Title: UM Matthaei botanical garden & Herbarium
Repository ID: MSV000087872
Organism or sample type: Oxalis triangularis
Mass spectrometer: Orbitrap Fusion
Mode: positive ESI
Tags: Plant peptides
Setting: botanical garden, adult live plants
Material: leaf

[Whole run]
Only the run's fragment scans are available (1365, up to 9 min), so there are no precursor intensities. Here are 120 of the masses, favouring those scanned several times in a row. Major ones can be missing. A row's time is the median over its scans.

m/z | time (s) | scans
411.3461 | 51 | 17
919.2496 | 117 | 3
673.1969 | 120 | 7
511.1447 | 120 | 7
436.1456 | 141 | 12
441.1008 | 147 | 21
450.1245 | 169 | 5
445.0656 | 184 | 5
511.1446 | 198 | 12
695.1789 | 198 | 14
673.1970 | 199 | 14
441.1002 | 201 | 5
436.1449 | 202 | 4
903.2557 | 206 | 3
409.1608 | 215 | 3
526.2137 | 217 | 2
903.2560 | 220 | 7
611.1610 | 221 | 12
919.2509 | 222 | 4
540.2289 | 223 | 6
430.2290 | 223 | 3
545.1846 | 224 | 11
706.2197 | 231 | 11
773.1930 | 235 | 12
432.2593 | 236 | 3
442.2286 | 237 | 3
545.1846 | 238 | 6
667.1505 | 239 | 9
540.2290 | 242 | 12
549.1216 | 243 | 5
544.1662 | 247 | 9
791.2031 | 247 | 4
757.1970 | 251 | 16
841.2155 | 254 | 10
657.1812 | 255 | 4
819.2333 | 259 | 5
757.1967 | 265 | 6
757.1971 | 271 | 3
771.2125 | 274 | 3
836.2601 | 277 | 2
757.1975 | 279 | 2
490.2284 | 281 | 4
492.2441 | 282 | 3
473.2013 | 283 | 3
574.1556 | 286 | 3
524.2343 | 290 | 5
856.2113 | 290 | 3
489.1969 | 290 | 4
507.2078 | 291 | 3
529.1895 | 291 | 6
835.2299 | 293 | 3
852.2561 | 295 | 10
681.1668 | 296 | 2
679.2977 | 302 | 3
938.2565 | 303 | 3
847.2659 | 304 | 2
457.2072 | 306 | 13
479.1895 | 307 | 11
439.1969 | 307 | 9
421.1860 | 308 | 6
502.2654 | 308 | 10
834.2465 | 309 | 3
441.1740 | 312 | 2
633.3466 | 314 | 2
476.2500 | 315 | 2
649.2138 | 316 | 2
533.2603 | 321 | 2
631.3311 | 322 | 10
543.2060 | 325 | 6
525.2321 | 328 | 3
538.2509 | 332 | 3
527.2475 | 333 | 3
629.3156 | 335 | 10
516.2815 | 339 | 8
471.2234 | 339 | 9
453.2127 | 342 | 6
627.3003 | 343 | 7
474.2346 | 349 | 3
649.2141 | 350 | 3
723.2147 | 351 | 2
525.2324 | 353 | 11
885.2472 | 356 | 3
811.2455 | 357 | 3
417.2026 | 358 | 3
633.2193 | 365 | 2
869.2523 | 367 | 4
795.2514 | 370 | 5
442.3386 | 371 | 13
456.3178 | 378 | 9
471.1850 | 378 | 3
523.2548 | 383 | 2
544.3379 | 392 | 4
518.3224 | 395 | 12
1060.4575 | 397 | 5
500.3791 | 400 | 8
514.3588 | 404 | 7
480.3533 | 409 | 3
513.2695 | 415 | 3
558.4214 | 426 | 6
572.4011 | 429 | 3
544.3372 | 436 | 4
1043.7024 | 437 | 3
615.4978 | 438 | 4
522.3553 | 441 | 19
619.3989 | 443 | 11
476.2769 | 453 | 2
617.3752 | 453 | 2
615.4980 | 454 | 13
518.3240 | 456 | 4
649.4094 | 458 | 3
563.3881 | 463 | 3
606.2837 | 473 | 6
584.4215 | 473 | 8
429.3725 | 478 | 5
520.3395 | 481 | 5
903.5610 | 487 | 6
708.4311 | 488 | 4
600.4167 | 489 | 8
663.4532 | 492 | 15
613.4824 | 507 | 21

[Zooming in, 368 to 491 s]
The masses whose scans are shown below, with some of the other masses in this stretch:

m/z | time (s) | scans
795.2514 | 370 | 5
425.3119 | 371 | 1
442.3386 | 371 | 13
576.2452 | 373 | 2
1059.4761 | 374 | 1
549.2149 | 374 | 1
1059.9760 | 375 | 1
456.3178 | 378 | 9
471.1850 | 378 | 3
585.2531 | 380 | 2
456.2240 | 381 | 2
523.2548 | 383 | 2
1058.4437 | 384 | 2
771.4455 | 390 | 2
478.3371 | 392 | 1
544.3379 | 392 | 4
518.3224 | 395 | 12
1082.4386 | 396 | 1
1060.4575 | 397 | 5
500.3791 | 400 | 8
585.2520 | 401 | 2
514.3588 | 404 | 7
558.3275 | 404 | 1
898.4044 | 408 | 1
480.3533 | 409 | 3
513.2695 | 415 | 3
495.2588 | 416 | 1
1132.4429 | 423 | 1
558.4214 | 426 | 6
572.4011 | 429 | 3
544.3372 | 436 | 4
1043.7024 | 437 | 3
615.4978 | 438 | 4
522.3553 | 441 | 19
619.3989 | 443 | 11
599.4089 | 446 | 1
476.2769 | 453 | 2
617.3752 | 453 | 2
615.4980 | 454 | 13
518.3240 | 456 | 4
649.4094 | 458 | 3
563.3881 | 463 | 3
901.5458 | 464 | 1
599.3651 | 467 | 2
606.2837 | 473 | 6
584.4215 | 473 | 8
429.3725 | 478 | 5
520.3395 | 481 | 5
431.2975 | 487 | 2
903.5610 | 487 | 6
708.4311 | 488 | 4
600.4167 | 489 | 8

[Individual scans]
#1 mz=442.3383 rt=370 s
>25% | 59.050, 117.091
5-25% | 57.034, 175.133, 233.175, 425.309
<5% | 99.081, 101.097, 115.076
Likely PPG (7), CC(O)COC(C)COC(C)COC(C)COC(C)COC(C)COC(C)CO (C21H44O8, [M+NH4]+).
Possible structures for C21H44O8 [M+NH4]+ (probability): PPG (7), CC(O)COC(C)COC(C)COC(C)COC(C)COC(C)COC(C)CO (86%); CC(O)COCC(C)OCC(C)OCC(C)OCC(C)OCC(C)OCC(C)O (3%); none of these (11%)

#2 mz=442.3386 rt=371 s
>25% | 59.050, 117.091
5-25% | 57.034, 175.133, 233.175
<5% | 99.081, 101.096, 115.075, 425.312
Assigned ions: 425.312 C21H45O8+, 233.175 C12H25O4+, 175.133 C9H19O3+, 117.091 C6H13O2+, 59.050 C3H7O+, 57.034 C3H5O+. Likely PPG (7), CC(O)COC(C)COC(C)COC(C)COC(C)COC(C)COC(C)CO (C21H44O8, [M+NH4]+). Likely class: Organooxygen compounds.
Possible structures for C21H44O8 [M+NH4]+ (probability): PPG (7), CC(O)COC(C)COC(C)COC(C)COC(C)COC(C)COC(C)CO (86%); CC(O)COCC(C)OCC(C)OCC(C)OCC(C)OCC(C)OCC(C)O (3%); none of these (11%)

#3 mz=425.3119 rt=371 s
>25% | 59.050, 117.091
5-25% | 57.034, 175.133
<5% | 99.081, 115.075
Appears at about the same time as scan 1, and together they fit one molecule, C21H44O8, as [M+NH4]+ there and [M+H]+ here. Fragments: 117.091 C6H13O2+, 59.050 C3H7O+. C21H44O8, seen as [M+H]+. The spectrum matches PPG (7), CC(O)COC(C)COC(C)COC(C)COC(C)COC(C)COC(C)CO (MSI level 2). (Organooxygen compounds)

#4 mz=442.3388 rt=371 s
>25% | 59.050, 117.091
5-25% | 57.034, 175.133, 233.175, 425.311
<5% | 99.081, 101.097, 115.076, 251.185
Assigned ions: 175.133 C9H19O3+, 117.091 C6H13O2+, 59.050 C3H7O+. Likely PPG (7), CC(O)COC(C)COC(C)COC(C)COC(C)COC(C)COC(C)CO (C21H44O8, [M+NH4]+). Likely class: Organooxygen compounds.
Possible structures for C21H44O8 [M+NH4]+ (probability): PPG (7), CC(O)COC(C)COC(C)COC(C)COC(C)COC(C)COC(C)CO (86%); CC(O)COCC(C)OCC(C)OCC(C)OCC(C)OCC(C)OCC(C)O (3%); none of these (11%)

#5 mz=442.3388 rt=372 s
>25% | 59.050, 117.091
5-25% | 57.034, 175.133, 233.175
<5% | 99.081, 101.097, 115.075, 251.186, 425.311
Assigned ions: 233.175 C12H25O4+, 175.133 C9H19O3+, 117.091 C6H13O2+, 115.075 C6H11O2+, 59.050 C3H7O+, 57.034 C3H5O+. Likely PPG (7), CC(O)COC(C)COC(C)COC(C)COC(C)COC(C)COC(C)CO (C21H44O8, [M+NH4]+). Likely class: Organooxygen compounds.
Possible structures for C21H44O8 [M+NH4]+ (probability): PPG (7), CC(O)COC(C)COC(C)COC(C)COC(C)COC(C)COC(C)CO (86%); CC(O)COCC(C)OCC(C)OCC(C)OCC(C)OCC(C)OCC(C)O (3%); none of these (11%)

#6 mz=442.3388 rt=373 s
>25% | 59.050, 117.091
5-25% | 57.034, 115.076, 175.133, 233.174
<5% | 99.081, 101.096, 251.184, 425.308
Assigned product ions: 175.133 C9H19O3+, 117.091 C6H13O2+, 59.050 C3H7O+, 57.034 C3H5O+. Likely PPG (7), CC(O)COC(C)COC(C)COC(C)COC(C)COC(C)COC(C)CO (C21H44O8, [M+NH4]+). Likely class: Organooxygen compounds.
Possible structures for C21H44O8 [M+NH4]+ (probability): PPG (7), CC(O)COC(C)COC(C)COC(C)COC(C)COC(C)COC(C)CO (86%); CC(O)COCC(C)OCC(C)OCC(C)OCC(C)OCC(C)OCC(C)O (3%); none of these (11%)

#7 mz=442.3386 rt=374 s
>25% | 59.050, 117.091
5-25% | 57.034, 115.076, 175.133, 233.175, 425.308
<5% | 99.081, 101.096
Assigned ions: 117.091 C6H13O2+, 59.050 C3H7O+. Likely PPG (7), CC(O)COC(C)COC(C)COC(C)COC(C)COC(C)COC(C)CO (C21H44O8, [M+NH4]+). Likely class: Organooxygen compounds.
Possible structures for C21H44O8 [M+NH4]+ (probability): PPG (7), CC(O)COC(C)COC(C)COC(C)COC(C)COC(C)COC(C)CO (86%); CC(O)COCC(C)OCC(C)OCC(C)OCC(C)OCC(C)OCC(C)O (3%); none of these (11%)

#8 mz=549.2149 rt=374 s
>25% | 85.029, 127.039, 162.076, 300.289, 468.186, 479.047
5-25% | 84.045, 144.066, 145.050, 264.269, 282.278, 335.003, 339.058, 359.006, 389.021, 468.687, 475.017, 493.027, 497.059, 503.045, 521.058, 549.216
By mass alone: 144.066 C6H10NO3+, 85.029 C4H5O2+, 84.045 C4H6NO+.

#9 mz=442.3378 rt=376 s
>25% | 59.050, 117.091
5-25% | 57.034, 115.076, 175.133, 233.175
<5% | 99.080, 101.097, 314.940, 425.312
Fragment formulas: 233.175 C12H25O4+, 175.133 C9H19O3+, 117.091 C6H13O2+, 115.076 C6H11O2+, 59.050 C3H7O+, 57.034 C3H5O+. Likely PPG (7), CC(O)COC(C)COC(C)COC(C)COC(C)COC(C)COC(C)CO (C21H44O8, [M+NH4]+). Likely class: Organooxygen compounds.
Possible structures for C21H44O8 [M+NH4]+ (probability): PPG (7), CC(O)COC(C)COC(C)COC(C)COC(C)COC(C)COC(C)CO (86%); CC(O)COCC(C)OCC(C)OCC(C)OCC(C)OCC(C)OCC(C)O (3%); none of these (11%)

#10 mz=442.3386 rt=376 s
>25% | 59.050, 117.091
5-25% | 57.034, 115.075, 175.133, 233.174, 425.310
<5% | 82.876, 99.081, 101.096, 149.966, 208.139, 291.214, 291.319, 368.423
Fragment formulas: 117.091 C6H13O2+, 59.050 C3H7O+. Likely PPG (7), CC(O)COC(C)COC(C)COC(C)COC(C)COC(C)COC(C)CO (C21H44O8, [M+NH4]+). Likely class: Organooxygen compounds.
Possible structures for C21H44O8 [M+NH4]+ (probability): PPG (7), CC(O)COC(C)COC(C)COC(C)COC(C)COC(C)COC(C)CO (86%); CC(O)COCC(C)OCC(C)OCC(C)OCC(C)OCC(C)OCC(C)O (3%); none of these (11%)

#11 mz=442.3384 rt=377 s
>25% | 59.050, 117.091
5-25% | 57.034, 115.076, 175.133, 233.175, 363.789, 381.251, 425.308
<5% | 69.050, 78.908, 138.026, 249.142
Assigned ions: 117.091 C6H13O2+, 59.050 C3H7O+. Likely PPG (7), CC(O)COC(C)COC(C)COC(C)COC(C)COC(C)COC(C)CO (C21H44O8, [M+NH4]+). Likely class: Organooxygen compounds.
Possible structures for C21H44O8 [M+NH4]+ (probability): PPG (7), CC(O)COC(C)COC(C)COC(C)COC(C)COC(C)COC(C)CO (85%); CC(O)COCC(C)OCC(C)OCC(C)OCC(C)OCC(C)OCC(C)O (3%); none of these (12%)

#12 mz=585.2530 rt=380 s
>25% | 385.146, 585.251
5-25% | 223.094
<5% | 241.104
Tentative composition C26H42NaO13+. A better scan would help confirm this.

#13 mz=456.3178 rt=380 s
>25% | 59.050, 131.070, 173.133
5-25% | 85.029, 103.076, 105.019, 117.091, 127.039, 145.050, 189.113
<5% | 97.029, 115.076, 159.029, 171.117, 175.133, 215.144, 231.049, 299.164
Ion C21H46NO9+, likely [M+NH4]+ of C21H42O9; structure open. A better scan would help confirm this.
Possible structures for C21H42O9 [M+NH4]+ (probability): CC(O)COC(C)COC(C)COC(C)COC(C)COC(C)COC(C)C(=O)O (in silico) (14%); CC(O)COC(C)COC(C)COC(C)COC(C)COC(C)COCCC(=O)O (4%); none of these (82%)

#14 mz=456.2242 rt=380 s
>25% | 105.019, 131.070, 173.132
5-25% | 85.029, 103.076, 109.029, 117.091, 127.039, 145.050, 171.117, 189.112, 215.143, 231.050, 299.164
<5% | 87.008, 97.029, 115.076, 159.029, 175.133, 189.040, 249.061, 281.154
Tentative composition C22H34NO9+. The call may need more than this one scan.

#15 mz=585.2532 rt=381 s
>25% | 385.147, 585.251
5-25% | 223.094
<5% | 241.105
Tentative composition C26H42NaO13+. A better scan would help confirm this.

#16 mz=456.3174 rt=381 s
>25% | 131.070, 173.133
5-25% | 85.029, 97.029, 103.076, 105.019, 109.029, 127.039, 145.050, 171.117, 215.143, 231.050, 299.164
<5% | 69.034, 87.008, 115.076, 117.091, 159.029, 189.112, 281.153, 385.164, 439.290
Ion C21H46NO9+, likely [M+NH4]+ of C21H42O9; structure open. A better scan would help confirm this.
Possible structures for C21H42O9 [M+NH4]+ (probability): CC(O)COC(C)COC(C)COC(C)COC(C)COC(C)COC(C)C(=O)O (in silico) (14%); CC(O)COC(C)COC(C)COC(C)COC(C)COC(C)COCCC(=O)O (4%); none of these (82%)

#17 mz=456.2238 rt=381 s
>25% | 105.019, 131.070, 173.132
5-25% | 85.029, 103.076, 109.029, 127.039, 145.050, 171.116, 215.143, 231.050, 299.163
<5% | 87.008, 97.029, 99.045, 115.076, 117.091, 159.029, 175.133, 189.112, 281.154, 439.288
Tentative formulas, best first: C22H34NO9+ 0.58. If right, neutral C22H30O9, [M+NH4]+. If C22H34NO9+: fragments: 173.132 C13H17+, 145.050 C6H9O4+, 131.070 C6H11O3+, 127.039 C6H7O3+, 105.019 C3H5O4+, 85.029 C4H5O2+.

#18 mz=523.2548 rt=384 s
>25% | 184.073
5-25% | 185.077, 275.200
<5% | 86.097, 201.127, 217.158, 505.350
Tentative formulas, best first: C28H35N4O6+ 0.12.

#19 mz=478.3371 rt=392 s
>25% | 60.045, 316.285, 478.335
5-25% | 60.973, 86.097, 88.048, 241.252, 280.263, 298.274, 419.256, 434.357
Neutral losses: C6H10O5 to 316.285, C6H12O6 to 298.274. By mass alone: 86.097 C5H12N+, 60.045 C2H6NO+. Tentative formulas, best first: C24H48NO8+ 0.62.

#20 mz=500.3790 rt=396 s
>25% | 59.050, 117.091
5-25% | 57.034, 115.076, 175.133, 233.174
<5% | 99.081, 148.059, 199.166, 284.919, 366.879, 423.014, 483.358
Fragment formulas: 233.174 C12H25O4+, 175.133 C9H19O3+, 117.091 C6H13O2+, 115.076 C6H11O2+, 59.050 C3H7O+, 57.034 C3H5O+. Likely PPG (8), CC(O)COC(C)COC(C)COC(C)COC(C)COC(C)COC(C)COC(C)CO (C24H50O9, [M+NH4]+).
Possible structures for C24H50O9 [M+NH4]+ (probability): PPG (8), CC(O)COC(C)COC(C)COC(C)COC(C)COC(C)COC(C)COC(C)CO (72%); CC(O)COC(C)COC(C)COC(C)COCC(C)OCC(C)OCC(C)OCC(C)O (6%); none of these (22%)

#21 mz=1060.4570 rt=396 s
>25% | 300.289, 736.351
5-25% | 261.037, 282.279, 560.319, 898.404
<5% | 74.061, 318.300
Neutral losses: C6H10O5 to 898.404, C12H20O10 to 736.351.

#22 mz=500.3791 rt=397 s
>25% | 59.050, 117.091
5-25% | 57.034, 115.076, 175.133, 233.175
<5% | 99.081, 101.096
Assigned product ions: 233.175 C12H25O4+, 175.133 C9H19O3+, 117.091 C6H13O2+, 115.076 C6H11O2+, 59.050 C3H7O+, 57.034 C3H5O+. Likely PPG (8), CC(O)COC(C)COC(C)COC(C)COC(C)COC(C)COC(C)COC(C)CO (C24H50O9, [M+NH4]+). Likely class: Organooxygen compounds.
Possible structures for C24H50O9 [M+NH4]+ (probability): PPG (8), CC(O)COC(C)COC(C)COC(C)COC(C)COC(C)COC(C)COC(C)CO (72%); CC(O)COC(C)COC(C)COC(C)COCC(C)OCC(C)OCC(C)OCC(C)O (6%); none of these (22%)

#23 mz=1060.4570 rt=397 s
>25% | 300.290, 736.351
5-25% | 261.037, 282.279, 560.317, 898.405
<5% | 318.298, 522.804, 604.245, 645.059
Neutral losses: C6H10O5 to 898.405, C12H20O10 to 736.351.

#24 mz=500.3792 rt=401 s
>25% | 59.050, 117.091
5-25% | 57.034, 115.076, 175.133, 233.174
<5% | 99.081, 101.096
Fragment formulas: 117.091 C6H13O2+, 59.050 C3H7O+. Likely PPG (8), CC(O)COC(C)COC(C)COC(C)COC(C)COC(C)COC(C)COC(C)CO (C24H50O9, [M+NH4]+). Likely class: Organooxygen compounds.
Possible structures for C24H50O9 [M+NH4]+ (probability): PPG (8), CC(O)COC(C)COC(C)COC(C)COC(C)COC(C)COC(C)COC(C)CO (72%); CC(O)COC(C)COC(C)COC(C)COCC(C)OCC(C)OCC(C)OCC(C)O (6%); none of these (22%)

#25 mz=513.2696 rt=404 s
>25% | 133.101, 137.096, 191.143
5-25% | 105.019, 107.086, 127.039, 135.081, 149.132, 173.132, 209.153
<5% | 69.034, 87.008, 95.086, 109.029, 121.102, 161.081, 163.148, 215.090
Assigned ions: 191.143 C13H19O+, 133.101 C10H13+. Composition C26H41O10+; not identified further. Likely class: Fatty Acyls.

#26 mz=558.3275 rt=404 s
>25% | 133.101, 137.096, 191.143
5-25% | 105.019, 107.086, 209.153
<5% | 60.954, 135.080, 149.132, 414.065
Tentative composition C28H48NO10+. This ion alone may not settle the call.

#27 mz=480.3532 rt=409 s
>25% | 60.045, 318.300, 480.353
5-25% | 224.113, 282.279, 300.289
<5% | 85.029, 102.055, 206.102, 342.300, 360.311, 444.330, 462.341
Assigned product ions: 360.311 C20H42NO4+, 318.300 C18H40NO3+, 300.289 C18H38NO2+, 282.279 C18H36NO+, 224.113 C8H18NO6+, 60.045 C2H6NO+. Composition C24H50NO8+; not identified further.

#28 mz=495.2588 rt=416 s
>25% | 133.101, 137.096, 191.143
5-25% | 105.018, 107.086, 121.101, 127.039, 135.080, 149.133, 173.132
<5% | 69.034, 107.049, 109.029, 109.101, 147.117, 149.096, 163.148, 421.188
Composition C26H39O9+; not identified further. This ion alone may not settle the call.

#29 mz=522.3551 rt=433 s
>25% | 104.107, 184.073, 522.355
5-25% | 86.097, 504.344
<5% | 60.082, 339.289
Fragments: 504.344 C26H51NO6P+, 184.073 C5H15NO4P+, 104.107 C5H14NO+, 86.097 C5H12N+. lysophosphatidylcholine; LPC 18:1; C26H52NO7P; [M+H]+.

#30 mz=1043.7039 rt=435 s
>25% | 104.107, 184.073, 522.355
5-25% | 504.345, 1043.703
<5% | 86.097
Comes out with scan 29, and together they fit one molecule, C26H52NO7P, as [M+H]+ there and [2M+H]+ here. So this ion is probably C52H105N2O14P2+.

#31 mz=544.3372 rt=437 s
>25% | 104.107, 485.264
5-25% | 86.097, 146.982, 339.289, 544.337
Comes out with scan 29, and the two masses fit one molecule, C26H52NO7P, as [M+H]+ there and [M+Na]+ here. Losses: C3H9N (trimethylamine) to 485.264. Characteristic ions: 104.107 choline. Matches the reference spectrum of LPC 18:1: C26H52NO7P, ion [M+Na]+. Compound class: lysophosphatidylcholine.

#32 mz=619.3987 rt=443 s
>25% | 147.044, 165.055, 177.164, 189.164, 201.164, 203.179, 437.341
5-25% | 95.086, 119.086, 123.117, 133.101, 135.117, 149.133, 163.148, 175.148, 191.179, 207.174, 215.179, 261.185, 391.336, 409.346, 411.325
[M+H]+ of C39H54O6; a weak lead is 3-O-cis-Coumaroylmaslinic acid, CC1(C)CCC2(C(=O)O)CCC3(C)C(=CCC4C5(C)CC(O)C(OC(=O)C=Cc6ccc(O)cc6)C(C)(C)C5CCC43C)C2C1 or something close to it. Likely class: Prenol lipids.
Possible structures for C39H54O6 [M+H]+ (probability): 3-O-cis-Coumaroylmaslinic acid, CC1(C)CCC2(C(=O)O)CCC3(C)C(=CCC4C5(C)CC(O)C(OC(=O)C=Cc6ccc(O)cc6)C(C)(C)C5CCC43C)C2C1 (15%); CC1CCC2(C(=O)O)CCC3(C)C(=CCC4C5(C)CC(O)C(OC(=O)C=Cc6ccc(O)cc6)C(C)(C)C5CCC43C)C2C1C (9%); none of these (76%)

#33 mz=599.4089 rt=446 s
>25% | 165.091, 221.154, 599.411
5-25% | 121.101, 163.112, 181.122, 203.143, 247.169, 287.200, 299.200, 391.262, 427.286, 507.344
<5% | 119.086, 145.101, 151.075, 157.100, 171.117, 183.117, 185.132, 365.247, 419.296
Assigned ions: 247.169 C16H23O2+, 221.154 C14H21O2+, 165.091 C10H13O2+. Tentative composition C40H55O4+.

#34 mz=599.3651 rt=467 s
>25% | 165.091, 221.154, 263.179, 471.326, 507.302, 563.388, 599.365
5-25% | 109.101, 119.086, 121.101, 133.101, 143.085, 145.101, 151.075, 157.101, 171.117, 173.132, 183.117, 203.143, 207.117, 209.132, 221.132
By mass alone: 173.132 C13H17+, 171.117 C13H15+, 157.101 C12H13+, 121.101 C9H13+, 119.086 C9H11+.

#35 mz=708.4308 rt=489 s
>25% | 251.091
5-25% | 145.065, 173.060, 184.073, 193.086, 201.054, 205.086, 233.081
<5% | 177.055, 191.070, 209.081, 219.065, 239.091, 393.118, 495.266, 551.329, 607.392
Assigned product ions: 251.091 C13H15O5+, 205.086 C12H13O3+, 173.060 C11H9O2+. Ion C38H62NO11+, likely [M+NH4]+ of C38H58O11; structure open.

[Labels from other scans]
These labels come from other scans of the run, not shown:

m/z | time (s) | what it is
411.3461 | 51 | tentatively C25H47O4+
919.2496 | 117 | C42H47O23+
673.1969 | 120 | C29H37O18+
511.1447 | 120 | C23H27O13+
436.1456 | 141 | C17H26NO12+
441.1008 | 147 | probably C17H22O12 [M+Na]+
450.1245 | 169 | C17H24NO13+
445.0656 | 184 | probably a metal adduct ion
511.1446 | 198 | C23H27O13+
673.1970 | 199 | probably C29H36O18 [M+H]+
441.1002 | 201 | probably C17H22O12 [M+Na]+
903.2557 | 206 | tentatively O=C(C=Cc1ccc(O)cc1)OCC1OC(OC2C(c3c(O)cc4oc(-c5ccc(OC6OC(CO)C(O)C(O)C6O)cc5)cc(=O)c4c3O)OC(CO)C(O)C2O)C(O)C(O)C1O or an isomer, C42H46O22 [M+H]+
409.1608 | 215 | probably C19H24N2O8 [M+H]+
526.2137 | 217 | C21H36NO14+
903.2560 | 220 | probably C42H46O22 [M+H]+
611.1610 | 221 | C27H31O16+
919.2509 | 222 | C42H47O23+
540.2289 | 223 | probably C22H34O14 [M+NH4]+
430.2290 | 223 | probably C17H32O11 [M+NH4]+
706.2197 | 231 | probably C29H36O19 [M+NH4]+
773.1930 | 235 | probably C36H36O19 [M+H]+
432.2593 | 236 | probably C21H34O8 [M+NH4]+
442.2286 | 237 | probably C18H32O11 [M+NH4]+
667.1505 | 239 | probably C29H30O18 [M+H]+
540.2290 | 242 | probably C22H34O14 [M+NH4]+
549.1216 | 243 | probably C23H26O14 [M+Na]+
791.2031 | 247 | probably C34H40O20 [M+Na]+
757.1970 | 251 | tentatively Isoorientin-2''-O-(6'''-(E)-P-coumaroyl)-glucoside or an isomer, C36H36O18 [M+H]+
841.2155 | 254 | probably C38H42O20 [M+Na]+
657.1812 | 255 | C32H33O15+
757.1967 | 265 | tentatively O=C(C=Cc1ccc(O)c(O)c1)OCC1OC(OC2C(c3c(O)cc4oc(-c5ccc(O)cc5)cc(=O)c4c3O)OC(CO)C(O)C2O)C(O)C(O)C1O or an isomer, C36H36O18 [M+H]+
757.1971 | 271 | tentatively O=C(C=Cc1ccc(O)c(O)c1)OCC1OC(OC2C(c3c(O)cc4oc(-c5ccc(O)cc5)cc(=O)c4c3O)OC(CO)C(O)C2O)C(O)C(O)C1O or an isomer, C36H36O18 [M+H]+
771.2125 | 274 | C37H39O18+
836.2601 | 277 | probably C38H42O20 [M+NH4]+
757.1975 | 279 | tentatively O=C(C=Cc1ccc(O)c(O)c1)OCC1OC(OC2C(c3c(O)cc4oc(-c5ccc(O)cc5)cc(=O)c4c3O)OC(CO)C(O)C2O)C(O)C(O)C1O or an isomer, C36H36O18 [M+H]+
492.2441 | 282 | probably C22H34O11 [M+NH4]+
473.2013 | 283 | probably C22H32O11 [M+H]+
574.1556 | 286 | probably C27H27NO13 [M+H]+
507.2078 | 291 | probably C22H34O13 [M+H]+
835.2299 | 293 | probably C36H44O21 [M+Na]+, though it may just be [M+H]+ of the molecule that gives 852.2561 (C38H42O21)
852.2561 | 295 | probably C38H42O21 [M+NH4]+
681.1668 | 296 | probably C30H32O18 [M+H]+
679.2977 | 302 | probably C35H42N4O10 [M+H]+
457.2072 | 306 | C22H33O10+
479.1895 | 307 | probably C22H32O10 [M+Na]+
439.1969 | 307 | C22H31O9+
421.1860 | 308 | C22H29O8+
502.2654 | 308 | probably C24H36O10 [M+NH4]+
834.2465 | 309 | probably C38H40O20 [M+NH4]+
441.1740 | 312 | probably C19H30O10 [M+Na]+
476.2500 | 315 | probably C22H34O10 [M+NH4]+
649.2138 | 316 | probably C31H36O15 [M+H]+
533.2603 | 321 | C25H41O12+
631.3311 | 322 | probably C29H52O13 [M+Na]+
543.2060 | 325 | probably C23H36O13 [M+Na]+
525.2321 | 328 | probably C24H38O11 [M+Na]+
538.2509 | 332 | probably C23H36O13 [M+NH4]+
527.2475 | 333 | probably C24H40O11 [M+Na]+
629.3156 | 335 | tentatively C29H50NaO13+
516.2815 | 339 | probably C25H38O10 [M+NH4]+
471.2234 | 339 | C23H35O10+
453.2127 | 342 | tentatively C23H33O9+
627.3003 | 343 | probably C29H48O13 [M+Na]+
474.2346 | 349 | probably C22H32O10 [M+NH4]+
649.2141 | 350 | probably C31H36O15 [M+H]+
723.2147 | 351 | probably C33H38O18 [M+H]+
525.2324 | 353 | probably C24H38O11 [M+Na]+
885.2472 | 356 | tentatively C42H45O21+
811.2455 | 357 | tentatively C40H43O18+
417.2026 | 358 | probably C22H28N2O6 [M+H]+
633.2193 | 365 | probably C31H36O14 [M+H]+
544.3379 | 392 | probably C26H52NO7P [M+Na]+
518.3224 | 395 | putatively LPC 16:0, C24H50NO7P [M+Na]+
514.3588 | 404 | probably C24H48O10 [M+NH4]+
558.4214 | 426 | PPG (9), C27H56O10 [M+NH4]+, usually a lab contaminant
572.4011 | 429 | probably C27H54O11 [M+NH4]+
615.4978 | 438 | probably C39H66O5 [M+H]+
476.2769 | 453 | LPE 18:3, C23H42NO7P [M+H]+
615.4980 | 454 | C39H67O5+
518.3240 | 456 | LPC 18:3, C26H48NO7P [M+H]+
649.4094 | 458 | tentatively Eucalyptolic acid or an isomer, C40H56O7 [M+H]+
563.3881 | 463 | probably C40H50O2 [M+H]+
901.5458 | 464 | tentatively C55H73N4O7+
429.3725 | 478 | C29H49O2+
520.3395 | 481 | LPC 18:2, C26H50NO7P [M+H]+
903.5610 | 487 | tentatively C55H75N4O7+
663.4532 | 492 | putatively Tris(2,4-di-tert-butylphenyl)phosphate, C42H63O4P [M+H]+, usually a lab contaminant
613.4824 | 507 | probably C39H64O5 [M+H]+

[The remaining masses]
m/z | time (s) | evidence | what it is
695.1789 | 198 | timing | probably [M+Na]+ of the molecule that gives 673.1970 (C29H36O18)
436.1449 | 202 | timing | probably [M+NH4]+ of the molecule that gives 441.1002 (C17H22O12)
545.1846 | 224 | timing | probably [M+Na]+ of the molecule that gives 540.2289 (C22H34O14)
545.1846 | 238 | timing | probably [M+Na]+ of the molecule that gives 540.2290 (C22H34O14)
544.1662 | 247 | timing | probably [M+NH4]+ of the molecule that gives 549.1216 (C23H26O14)
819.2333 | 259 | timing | probably [M+H]+ of the molecule that gives 841.2155 (C38H42O20)
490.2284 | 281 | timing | probably [M+NH4]+ of the molecule that gives 473.2013 (C22H32O11)
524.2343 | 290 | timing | probably [M+NH4]+ of the molecule that gives 507.2078 (C22H34O13)
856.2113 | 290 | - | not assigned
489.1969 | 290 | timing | probably [M+H-H2O]+ of the molecule that gives 507.2078 (C22H34O13)
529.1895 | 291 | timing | probably [M+Na]+ of the molecule that gives 507.2078 (C22H34O13)
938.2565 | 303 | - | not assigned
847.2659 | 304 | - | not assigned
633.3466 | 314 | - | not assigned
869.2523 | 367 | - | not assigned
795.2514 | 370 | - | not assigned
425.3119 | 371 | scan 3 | putatively PPG (7), C21H44O8 [M+H]+, usually a lab contaminant
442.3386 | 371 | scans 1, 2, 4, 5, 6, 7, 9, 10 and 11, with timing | probably [M+NH4]+ of the molecule that gives 425.3119 (putatively PPG (7)), usually a lab contaminant
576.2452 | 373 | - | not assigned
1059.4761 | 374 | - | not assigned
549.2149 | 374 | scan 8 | not assigned
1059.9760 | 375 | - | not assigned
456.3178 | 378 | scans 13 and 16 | probably C21H42O9 [M+NH4]+
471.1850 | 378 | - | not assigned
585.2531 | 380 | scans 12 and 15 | tentatively C26H42NaO13+
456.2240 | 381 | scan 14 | tentatively C22H34NO9+
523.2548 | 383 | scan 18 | not assigned
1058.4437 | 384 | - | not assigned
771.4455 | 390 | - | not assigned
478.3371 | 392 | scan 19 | not assigned
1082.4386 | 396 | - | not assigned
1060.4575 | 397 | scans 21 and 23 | not assigned
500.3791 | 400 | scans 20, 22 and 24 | likely PPG (8), C24H50O9 [M+NH4]+, usually a lab contaminant
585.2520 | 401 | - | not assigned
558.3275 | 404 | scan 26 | tentatively C28H48NO10+
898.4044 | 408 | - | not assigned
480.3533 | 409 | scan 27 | C24H50NO8+
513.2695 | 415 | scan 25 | C26H41O10+
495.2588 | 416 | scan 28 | probably C26H39O9+
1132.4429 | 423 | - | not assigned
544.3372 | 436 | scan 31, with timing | probably [M+Na]+ of the molecule that gives 522.3553 (LPC 18:1)
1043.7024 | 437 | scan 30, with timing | probably [2M+H]+ of the molecule that gives 522.3553 (LPC 18:1)
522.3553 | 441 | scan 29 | LPC 18:1, C26H52NO7P [M+H]+
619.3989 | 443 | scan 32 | tentatively 3-O-cis-Coumaroylmaslinic acid or an isomer, C39H54O6 [M+H]+
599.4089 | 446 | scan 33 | tentatively C40H55O4+
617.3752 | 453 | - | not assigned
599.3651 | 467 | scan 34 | not assigned
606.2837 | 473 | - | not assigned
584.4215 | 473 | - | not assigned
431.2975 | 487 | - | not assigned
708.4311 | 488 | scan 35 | probably C38H58O11 [M+NH4]+
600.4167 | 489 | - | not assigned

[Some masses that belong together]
- At 199 s, 2 masses probably come from one molecule, C29H36O18: 673.1970 [M+H]+ and 695.1789 [M+Na]+.
- At 201 s, 2 masses probably come from one molecule, C17H22O12: 441.1002 [M+Na]+ and 436.1449 [M+NH4]+.
- At 223 s, 2 masses probably come from one molecule, C22H34O14: 540.2289 [M+NH4]+ and 545.1846 [M+Na]+.
- At 242 s, 2 masses probably come from one molecule, C22H34O14: 540.2290 [M+NH4]+ and 545.1846 [M+Na]+.
- At 243 s, 2 masses probably come from one molecule, C23H26O14: 549.1216 [M+Na]+ and 544.1662 [M+NH4]+.
- At 254 s, 2 masses probably come from one molecule, C38H42O20: 841.2155 [M+Na]+ and 819.2333 [M+H]+.
- At 283 s, 2 masses probably come from one molecule, C22H32O11: 473.2013 [M+H]+ and 490.2284 [M+NH4]+.
- At 291 s, 4 masses probably come from one molecule, C22H34O13: 507.2078 [M+H]+, 529.1895 [M+Na]+, 524.2343 [M+NH4]+ and 489.1969 [M+H-H2O]+.
- At 371 s, 2 masses probably come from one molecule, putatively PPG (7) (C21H44O8), usually a lab contaminant: 425.3119 [M+H]+ and 442.3386 [M+NH4]+.
- At 441 s, 3 masses probably come from one molecule, LPC 18:1 (C26H52NO7P): 522.3553 [M+H]+, 544.3372 [M+Na]+ and 1043.7024 [2M+H]+.